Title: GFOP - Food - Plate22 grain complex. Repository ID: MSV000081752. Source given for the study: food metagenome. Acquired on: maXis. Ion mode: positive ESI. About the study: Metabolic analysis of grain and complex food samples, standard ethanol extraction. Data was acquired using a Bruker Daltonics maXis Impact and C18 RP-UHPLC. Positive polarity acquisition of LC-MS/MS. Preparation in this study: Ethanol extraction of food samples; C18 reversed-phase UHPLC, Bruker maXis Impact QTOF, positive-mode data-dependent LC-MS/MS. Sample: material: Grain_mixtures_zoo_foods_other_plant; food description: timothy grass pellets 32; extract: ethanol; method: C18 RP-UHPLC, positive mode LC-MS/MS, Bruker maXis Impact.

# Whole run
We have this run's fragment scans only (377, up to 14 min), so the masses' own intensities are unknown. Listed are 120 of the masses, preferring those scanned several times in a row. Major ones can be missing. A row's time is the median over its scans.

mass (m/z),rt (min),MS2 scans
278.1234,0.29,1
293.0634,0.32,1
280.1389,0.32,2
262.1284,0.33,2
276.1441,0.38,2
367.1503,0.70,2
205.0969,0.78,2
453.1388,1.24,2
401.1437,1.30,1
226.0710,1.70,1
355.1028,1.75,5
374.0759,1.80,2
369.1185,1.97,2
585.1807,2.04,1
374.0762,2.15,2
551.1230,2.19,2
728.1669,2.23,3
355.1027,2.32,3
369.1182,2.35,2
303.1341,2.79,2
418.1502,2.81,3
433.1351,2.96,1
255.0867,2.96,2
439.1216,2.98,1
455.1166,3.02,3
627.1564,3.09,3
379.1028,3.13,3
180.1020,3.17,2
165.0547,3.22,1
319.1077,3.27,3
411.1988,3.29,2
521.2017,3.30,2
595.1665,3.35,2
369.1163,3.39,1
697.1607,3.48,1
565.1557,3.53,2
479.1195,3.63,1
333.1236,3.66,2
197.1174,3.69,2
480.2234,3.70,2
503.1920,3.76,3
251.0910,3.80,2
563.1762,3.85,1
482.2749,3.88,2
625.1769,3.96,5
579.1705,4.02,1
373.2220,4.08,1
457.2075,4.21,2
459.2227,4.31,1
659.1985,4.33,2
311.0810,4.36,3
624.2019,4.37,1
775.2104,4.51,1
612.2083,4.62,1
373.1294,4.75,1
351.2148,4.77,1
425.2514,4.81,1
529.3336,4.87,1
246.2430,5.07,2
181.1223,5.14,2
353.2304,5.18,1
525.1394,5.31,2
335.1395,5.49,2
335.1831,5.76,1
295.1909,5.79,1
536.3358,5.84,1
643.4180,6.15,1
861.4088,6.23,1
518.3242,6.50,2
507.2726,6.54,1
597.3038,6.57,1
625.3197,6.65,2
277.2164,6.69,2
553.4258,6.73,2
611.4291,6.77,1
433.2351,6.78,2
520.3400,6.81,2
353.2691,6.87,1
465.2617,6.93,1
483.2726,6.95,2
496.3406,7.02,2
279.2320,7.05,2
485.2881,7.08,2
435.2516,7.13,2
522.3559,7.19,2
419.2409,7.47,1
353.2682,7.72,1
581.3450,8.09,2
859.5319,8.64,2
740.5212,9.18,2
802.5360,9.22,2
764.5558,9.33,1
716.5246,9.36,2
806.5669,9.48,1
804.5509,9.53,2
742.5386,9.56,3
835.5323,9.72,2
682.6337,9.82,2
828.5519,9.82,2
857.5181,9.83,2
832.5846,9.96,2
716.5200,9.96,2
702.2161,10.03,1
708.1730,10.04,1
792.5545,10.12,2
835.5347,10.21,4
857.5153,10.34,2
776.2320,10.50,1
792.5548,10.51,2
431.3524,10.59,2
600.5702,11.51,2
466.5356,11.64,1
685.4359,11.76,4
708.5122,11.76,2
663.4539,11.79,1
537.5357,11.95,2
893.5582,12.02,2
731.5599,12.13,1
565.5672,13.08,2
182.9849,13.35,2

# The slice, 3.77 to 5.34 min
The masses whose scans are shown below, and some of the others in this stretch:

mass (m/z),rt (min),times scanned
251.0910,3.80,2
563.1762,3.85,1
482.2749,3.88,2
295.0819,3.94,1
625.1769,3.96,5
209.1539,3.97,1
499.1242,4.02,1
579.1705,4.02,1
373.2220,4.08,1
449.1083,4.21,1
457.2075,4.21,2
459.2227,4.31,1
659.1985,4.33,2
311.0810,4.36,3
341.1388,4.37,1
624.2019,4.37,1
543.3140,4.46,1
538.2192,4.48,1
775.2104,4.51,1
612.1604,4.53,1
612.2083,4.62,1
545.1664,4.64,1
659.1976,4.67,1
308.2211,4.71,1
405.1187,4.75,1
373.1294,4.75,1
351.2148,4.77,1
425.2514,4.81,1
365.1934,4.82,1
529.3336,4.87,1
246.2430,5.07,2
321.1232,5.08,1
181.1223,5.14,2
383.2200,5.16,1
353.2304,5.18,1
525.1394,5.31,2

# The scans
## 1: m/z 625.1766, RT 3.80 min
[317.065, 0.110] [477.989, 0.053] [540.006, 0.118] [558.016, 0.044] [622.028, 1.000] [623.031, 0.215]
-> The ion is C28H33O16+. Much of the strong signal is not assigned to this ion.

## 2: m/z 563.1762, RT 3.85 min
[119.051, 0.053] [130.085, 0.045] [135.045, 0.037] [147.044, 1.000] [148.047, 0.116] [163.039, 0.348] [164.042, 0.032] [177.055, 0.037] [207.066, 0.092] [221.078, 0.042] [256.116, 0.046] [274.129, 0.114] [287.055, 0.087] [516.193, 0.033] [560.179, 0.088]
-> C27H31O13+; most likely C27H30O13 as [M+H]+. No structure assigned. Estimated probability 0.75.
Peak formulas, by exact mass: 147.044 C9H7O2+ | 163.039 C9H7O3+ | 207.066 C11H11O4+ | 287.055 C15H11O6+

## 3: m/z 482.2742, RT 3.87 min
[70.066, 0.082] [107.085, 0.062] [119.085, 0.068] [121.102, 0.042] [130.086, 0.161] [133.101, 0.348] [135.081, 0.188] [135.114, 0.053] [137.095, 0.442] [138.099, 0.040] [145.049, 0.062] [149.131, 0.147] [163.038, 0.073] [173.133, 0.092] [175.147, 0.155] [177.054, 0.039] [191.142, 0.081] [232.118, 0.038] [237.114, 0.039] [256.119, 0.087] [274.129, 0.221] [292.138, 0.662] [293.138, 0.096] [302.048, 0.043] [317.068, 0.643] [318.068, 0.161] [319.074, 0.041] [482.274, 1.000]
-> Best ion formula, uncertain: C25H40NO8+. Estimated probability 0.63.
Peak formulas, by exact mass: 70.066 C4H8N+ | 119.085 C9H11+ | 121.102 C9H13+ | 130.086 C6H12NO2+ | 133.101 C10H13+ | 135.081 C9H11O+ | 137.095 C9H13O+ | 145.049 C6H9O4+ | 163.038 C9H7O3+ | 173.133 C13H17+ | 191.142 C13H19O+ | 232.118 C10H18NO5+ | 256.119 C12H18NO5+ | 274.129 C12H20NO6+ | 292.138 C12H22NO7+ | 293.138 C16H21O5+ | 482.274 precursor

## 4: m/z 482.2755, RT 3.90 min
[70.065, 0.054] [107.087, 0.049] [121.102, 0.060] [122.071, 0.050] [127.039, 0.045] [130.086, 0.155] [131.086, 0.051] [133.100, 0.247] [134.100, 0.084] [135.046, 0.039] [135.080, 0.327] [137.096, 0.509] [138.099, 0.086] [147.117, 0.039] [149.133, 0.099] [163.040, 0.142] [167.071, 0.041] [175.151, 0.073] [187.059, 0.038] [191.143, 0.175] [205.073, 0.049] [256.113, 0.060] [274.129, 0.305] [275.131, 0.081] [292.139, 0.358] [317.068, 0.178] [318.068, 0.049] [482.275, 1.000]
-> Best ion formula, uncertain: C25H40NO8+. Estimated probability 0.63.
Peak formulas, by exact mass: 70.065 C4H8N+ | 121.102 C9H13+ | 127.039 C6H7O3+ | 130.086 C6H12NO2+ | 133.100 C10H13+ | 135.080 C9H11O+ | 137.096 C9H13O+ | 147.117 C11H15+ | 149.133 C11H17+ | 163.040 C9H7O3+ | 167.071 C9H11O3+ | 187.059 C8H11O5+ | 191.143 C13H19O+ | 256.113 C19H14N+ | 274.129 C12H20NO6+ | 292.139 C12H22NO7+ | 482.275 precursor

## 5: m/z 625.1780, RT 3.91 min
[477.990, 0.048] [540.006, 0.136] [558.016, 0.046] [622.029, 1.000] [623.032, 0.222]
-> The ion is C28H33O16+. Much of the strong signal is not assigned to this ion.

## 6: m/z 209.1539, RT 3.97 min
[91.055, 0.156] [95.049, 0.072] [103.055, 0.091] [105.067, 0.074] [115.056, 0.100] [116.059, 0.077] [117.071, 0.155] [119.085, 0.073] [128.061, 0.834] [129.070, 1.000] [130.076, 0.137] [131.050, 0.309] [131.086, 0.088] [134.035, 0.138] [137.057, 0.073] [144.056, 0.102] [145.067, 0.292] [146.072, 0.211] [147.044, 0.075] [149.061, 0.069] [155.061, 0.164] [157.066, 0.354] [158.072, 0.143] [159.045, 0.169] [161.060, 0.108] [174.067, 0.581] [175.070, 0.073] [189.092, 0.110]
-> The ion is C13H21O2+. Much of the strong signal is not assigned to this ion.

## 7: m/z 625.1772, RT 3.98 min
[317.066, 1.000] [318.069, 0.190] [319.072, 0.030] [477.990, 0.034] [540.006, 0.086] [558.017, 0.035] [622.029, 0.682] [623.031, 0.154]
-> The ion is C28H33O16+. A better scan would help confirm this.

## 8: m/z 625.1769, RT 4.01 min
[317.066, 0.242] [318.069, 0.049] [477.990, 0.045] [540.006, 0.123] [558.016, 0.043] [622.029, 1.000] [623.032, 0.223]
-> The ion is C28H33O16+. Much of the strong signal is not assigned to this ion.

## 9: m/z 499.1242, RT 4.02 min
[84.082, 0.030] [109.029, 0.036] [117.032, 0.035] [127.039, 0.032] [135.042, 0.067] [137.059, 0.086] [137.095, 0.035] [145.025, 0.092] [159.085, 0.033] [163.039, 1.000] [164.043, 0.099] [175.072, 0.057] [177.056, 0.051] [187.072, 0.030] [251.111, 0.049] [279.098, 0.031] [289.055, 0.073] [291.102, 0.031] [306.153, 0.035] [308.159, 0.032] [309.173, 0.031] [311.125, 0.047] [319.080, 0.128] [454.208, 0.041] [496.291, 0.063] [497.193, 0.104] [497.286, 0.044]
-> C25H23O11+; most likely C25H22O11 as [M+H]+. No structure assigned. Estimated probability 0.76. Class: Cinnamic acids and derivatives.
Structure candidates, most likely first: 3,4-Dicaffeoyl-1,5-quinolactone, O=C(C=Cc1ccc(O)c(O)c1)OC1CC2(O)CC(OC2=O)C1OC(=O)C=Cc1ccc(O)c(O)c1 as [M+H]+ (7%) | Isochlorogenic acid A, O=C(C=Cc1ccc(O)c(O)c1)OC1CC(O)(C(=O)O)CC(OC(=O)C=Cc2ccc(O)c(O)c2)C1O as [M+H-H2O]+ (6%) | something else (87%)
Peak formulas, by exact mass: 163.039 C9H7O3+ | 289.055 C11H13O9+ | 319.080 C16H15O7+

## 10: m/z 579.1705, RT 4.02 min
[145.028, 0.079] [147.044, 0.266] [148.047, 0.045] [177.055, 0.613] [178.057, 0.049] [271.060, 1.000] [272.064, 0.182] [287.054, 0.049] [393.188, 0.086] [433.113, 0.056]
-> The ion is C27H31O14+. Estimated probability 1.00. Class: Flavonoids.
Peak formulas, by exact mass: 145.028 C9H5O2+ | 147.044 C9H7O2+ | 177.055 C10H9O3+ | 271.060 C15H11O5+ | 287.054 C15H11O6+ | 433.113 C21H21O10+

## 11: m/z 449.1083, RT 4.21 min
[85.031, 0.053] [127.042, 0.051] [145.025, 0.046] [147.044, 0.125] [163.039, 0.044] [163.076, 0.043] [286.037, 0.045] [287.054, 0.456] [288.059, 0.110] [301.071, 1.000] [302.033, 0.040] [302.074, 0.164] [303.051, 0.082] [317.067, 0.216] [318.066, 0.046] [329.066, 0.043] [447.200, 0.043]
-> The ion is C21H21O11+. Estimated probability 0.99. Class: Flavonoids.
Peak formulas, by exact mass: 147.044 C9H7O2+ | 163.039 C9H7O3+ | 163.076 C10H11O2+ | 301.071 C16H13O6+ | 329.066 C17H13O7+

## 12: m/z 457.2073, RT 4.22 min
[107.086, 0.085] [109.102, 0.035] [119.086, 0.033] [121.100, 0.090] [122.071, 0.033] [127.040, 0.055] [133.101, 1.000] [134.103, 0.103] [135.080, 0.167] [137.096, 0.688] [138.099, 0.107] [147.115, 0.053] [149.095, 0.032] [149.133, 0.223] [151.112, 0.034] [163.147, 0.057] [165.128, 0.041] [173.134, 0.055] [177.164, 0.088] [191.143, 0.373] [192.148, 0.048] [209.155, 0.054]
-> The ion is C22H33O10+. Estimated probability 1.00. Class: Fatty Acyls.
Peak formulas, by exact mass: 107.086 C8H11+ | 127.040 C6H7O3+ | 133.101 C10H13+ | 135.080 C9H11O+ | 137.096 C9H13O+ | 149.133 C11H17+ | 165.128 C11H17O+ | 177.164 C13H21+ | 191.143 C13H19O+

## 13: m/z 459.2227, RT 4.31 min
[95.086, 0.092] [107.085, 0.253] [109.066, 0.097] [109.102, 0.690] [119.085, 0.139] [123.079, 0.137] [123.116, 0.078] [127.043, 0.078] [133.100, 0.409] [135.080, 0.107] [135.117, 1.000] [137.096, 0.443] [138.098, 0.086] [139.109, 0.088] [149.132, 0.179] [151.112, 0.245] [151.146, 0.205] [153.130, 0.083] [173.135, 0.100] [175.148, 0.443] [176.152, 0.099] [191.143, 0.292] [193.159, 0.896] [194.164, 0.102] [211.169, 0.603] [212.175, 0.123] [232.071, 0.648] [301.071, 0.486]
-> C22H35O10+; most likely C22H34O10 as [M+H]+. No structure assigned. Estimated probability 0.93.
Structure candidates for C22H34O10 [M+H]+, most likely first: CC1=CC(=O)CC(C)(C)C1CCC(C)OC1OC(COC(=O)CC(=O)O)C(O)C(O)C1O (11%) | something else (89%)
Peak formulas, by exact mass: 95.086 C7H11+ | 107.085 C8H11+ | 109.102 C8H13+ | 119.085 C9H11+ | 135.080 C9H11O+ | 135.117 C10H15+ | 137.096 C9H13O+ | 149.132 C11H17+ | 151.112 C10H15O+ | 175.148 C13H19+ | 191.143 C13H19O+ | 193.159 C13H21O+ | 211.169 C13H23O2+

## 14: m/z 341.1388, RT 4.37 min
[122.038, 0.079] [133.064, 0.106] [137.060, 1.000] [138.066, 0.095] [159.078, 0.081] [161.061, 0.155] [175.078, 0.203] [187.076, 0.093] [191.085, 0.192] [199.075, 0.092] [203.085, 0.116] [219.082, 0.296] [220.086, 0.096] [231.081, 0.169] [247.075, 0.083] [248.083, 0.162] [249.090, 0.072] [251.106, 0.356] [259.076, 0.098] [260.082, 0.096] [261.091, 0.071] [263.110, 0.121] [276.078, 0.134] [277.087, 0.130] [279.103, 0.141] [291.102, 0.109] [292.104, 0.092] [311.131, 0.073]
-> The ion is C20H21O5+. Estimated probability 1.00.
Peak formulas, by exact mass: 137.060 C8H9O2+ | 161.061 C10H9O2+ | 187.076 C12H11O2+ | 191.085 C15H11+ | 199.075 C13H11O2+ | 203.085 C16H11+ | 231.081 C17H11O+ | 247.075 C17H11O2+ | 248.083 C17H12O2+• | 251.106 C17H15O2+ loss of C3H6O3 | 259.076 C18H11O2+ | 261.091 C18H13O2+ | 276.078 C18H12O3+• | 277.087 C18H13O3+ | 291.102 C19H15O3+

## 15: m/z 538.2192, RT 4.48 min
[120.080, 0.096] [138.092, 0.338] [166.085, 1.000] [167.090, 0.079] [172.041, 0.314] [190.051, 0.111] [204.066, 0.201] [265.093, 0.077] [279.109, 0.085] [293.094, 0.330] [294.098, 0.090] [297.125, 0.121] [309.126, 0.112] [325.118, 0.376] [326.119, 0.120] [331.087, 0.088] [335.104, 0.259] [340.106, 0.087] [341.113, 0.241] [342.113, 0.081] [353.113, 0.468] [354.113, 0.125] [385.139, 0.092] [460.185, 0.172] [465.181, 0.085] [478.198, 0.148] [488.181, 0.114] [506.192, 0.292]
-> C28H32N3O8+; most likely C28H31N3O8 as [M+H]+. No structure assigned. Estimated probability 0.79.
Peak formulas, by exact mass: 138.092 C8H12NO+ | 190.051 C10H8NO3+ | 204.066 C11H10NO3+ | 293.094 C20H11N3+• | 309.126 C21H15N3+• | 325.118 C18H17N2O4+ | 341.113 C18H17N2O5+ | 342.113 C22H16NO3+ | 353.113 C19H17N2O5+ | 385.139 C20H21N2O6+ | 460.185 C23H28N2O8+• | 478.198 C26H28N3O6+ loss of C2H4O2 | 488.181 C27H26N3O6+ | 506.192 C27H28N3O7+ loss of CH4O

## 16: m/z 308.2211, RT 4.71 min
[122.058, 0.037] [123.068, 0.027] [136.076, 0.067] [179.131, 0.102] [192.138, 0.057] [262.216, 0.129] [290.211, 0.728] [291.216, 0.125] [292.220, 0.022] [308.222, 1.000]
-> C18H30NO3+; most likely C18H29NO3 as [M+H]+. No structure assigned. Estimated probability 0.99. Class: Pyridines and derivatives.
Peak formulas, by exact mass: 136.076 C8H10NO+ | 179.131 C11H17NO+• | 192.138 C12H18NO+ | 262.216 C17H28NO+ loss of CH2O2 | 290.211 C18H28NO2+ loss of H2O | 308.222 precursor

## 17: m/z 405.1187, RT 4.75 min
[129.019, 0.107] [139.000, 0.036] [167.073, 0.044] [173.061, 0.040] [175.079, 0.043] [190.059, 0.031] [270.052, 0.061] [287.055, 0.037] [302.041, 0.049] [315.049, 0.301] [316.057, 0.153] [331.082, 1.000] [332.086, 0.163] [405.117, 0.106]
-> C20H21O9+; most likely C20H20O9 as [M+H]+. No structure assigned. Estimated probability 0.89. Class: Flavonoids.
Peak formulas, by exact mass: 129.019 C5H5O4+ | 315.049 C16H11O7+ loss of C4H10O2 | 331.082 C17H15O7+ loss of C3H6O2 | 405.117 precursor

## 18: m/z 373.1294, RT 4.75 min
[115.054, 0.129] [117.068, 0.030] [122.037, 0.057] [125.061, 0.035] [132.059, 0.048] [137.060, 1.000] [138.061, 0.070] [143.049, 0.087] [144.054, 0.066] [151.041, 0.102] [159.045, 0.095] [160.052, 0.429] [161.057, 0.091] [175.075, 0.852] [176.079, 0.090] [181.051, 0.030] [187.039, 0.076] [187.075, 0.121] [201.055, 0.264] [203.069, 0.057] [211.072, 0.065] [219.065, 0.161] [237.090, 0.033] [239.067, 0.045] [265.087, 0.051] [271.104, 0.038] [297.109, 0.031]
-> C20H21O7+; most likely C20H20O7 as [M+H]+. No structure assigned. Estimated probability 0.96. Class: Lignan lactones.
Structure candidates for C20H20O7 [M+H]+, most likely first: COc1cc(C2OC(=O)C3C(c4ccc(O)c(OC)c4)OCC23)ccc1O (33%) | COc1cc(C2OC(c3ccc(O)c(OC)c3)C3C(=O)OCC23)ccc1O (16%) | COc1cc(C2c3cc(O)c(OC)cc3C(O)C3COC(=O)C23)ccc1O (5%) | something else (46%)
Peak formulas, by exact mass: 115.054 C9H7+ | 137.060 C8H9O2+ | 143.049 C10H7O+ | 159.045 C10H7O2+ | 160.052 C10H8O2+• | 175.075 C11H11O2+ | 187.039 C11H7O3+ | 187.075 C12H11O2+ | 201.055 C12H9O3+ | 219.065 C12H11O4+ | 265.087 C17H13O3+

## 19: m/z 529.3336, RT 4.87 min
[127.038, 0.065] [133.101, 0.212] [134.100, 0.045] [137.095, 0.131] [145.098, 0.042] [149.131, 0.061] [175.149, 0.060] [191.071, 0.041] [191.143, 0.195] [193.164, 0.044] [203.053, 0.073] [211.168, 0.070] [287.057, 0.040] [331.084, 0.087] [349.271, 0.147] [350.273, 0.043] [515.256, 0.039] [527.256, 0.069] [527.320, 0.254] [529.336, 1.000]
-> Neutral losses: C6H12O6 to 349.271. Fragments with one fitting formula: 145.098 C6H13N2O2+, 133.101 C10H13+.

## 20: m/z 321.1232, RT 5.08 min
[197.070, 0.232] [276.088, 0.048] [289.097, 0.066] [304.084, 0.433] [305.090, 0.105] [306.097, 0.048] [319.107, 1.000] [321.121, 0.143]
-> Best ion formula, uncertain: C19H17N2O3+.

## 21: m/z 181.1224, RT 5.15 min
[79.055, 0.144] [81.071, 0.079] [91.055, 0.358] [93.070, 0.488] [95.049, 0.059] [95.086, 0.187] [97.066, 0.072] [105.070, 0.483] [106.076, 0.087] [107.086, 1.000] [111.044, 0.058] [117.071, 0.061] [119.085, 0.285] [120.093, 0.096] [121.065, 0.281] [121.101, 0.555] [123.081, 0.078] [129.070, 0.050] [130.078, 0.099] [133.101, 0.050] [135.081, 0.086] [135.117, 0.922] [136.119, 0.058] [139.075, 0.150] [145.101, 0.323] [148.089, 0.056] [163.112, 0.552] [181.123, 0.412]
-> The ion is C11H17O2+. Estimated probability 1.00. Class: Benzofurans.
Peak formulas, by exact mass: 79.055 C6H7+ | 81.071 C6H9+ | 91.055 C7H7+ loss of C4H10O2 | 93.070 C7H9+ loss of C4H8O2 | 95.049 C6H7O+ loss of C5H10O | 95.086 C7H11+ loss of C4H6O2 | 105.070 C8H9+ loss of C3H8O2 | 107.086 C8H11+ loss of C3H6O2 | 111.044 C6H7O2+ loss of C5H10 | 119.085 C9H11+ loss of C2H6O2 | 121.065 C8H9O+ loss of C3H8O | 121.101 C9H13+ loss of C2H4O2 | 123.081 C8H11O+ loss of C3H6O | 129.070 C10H9+ | 133.101 C10H13+ loss of CH4O2 | 135.081 C9H11O+ loss of C2H6O | 135.117 C10H15+ loss of CH2O2 | 139.075 C8H11O2+ loss of C3H6 | 145.101 C11H13+ loss of 2 H2O | 163.112 C11H15O+ loss of H2O | 181.123 precursor

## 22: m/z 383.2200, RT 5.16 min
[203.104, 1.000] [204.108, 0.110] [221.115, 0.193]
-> The ion is C22H32NaO4+. Estimated probability 0.99.
Peak formulas, by exact mass: 203.104 C11H16NaO2+ | 221.115 C11H18NaO3+

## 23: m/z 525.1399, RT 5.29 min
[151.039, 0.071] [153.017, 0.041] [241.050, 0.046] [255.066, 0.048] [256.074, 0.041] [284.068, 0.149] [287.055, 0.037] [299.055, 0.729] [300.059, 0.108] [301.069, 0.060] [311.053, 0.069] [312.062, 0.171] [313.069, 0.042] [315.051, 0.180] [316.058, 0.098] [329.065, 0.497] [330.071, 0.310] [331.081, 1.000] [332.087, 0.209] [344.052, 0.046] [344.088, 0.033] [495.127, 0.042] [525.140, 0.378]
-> C27H25O11+; most likely C27H24O11 as [M+H]+. No structure assigned. Estimated probability 0.81.
Structure candidates for C27H24O11 [M+H]+, most likely first: COc1cc(C(=O)C(CO)Oc2c(OC)cc(-c3cc(=O)c4c(O)cc(O)cc4o3)cc2OC)ccc1O (in silico) (20%) | something else (80%)
Peak formulas, by exact mass: 151.039 C8H7O3+ | 241.050 C14H9O4+ | 284.068 C16H12O5+• | 299.055 C16H11O6+ | 312.062 C17H12O6+• | 315.051 C16H11O7+ | 329.065 C17H13O7+ | 331.081 C17H15O7+ | 495.127 C26H23O10+ loss of CH2O | 525.140 precursor

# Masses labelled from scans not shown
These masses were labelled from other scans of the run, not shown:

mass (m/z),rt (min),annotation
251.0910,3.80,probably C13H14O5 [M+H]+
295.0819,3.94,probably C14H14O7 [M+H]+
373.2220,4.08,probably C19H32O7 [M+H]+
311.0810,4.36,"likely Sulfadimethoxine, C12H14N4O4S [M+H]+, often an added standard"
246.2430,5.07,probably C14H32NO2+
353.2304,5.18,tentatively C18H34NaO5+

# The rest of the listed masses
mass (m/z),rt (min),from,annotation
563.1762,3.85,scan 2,probably C27H30O13 [M+H]+
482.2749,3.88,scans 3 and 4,tentatively C25H40NO8+
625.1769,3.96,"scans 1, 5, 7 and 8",probably C28H33O16+ (the spectrum may be mixed)
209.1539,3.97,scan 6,probably C13H21O2+ (the spectrum may be mixed)
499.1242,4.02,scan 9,probably C25H22O11 [M+H]+
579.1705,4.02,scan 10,C27H31O14+
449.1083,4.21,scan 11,C21H21O11+
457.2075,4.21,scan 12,C22H33O10+
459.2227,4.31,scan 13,probably C22H34O10 [M+H]+
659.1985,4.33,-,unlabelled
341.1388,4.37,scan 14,C20H21O5+
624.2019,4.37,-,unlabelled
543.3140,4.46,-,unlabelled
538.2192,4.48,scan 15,probably C28H31N3O8 [M+H]+
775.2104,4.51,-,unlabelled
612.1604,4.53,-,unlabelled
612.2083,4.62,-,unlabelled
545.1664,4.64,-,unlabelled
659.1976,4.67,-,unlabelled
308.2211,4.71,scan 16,probably C18H29NO3 [M+H]+
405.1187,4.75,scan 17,probably C20H20O9 [M+H]+
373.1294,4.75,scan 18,probably C20H20O7 [M+H]+
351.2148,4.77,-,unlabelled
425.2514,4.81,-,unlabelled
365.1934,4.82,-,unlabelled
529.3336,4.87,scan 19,unlabelled
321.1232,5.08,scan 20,tentatively C19H17N2O3+
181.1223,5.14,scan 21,C11H17O2+
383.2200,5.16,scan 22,C22H32NaO4+
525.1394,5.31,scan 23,probably C27H24O11 [M+H]+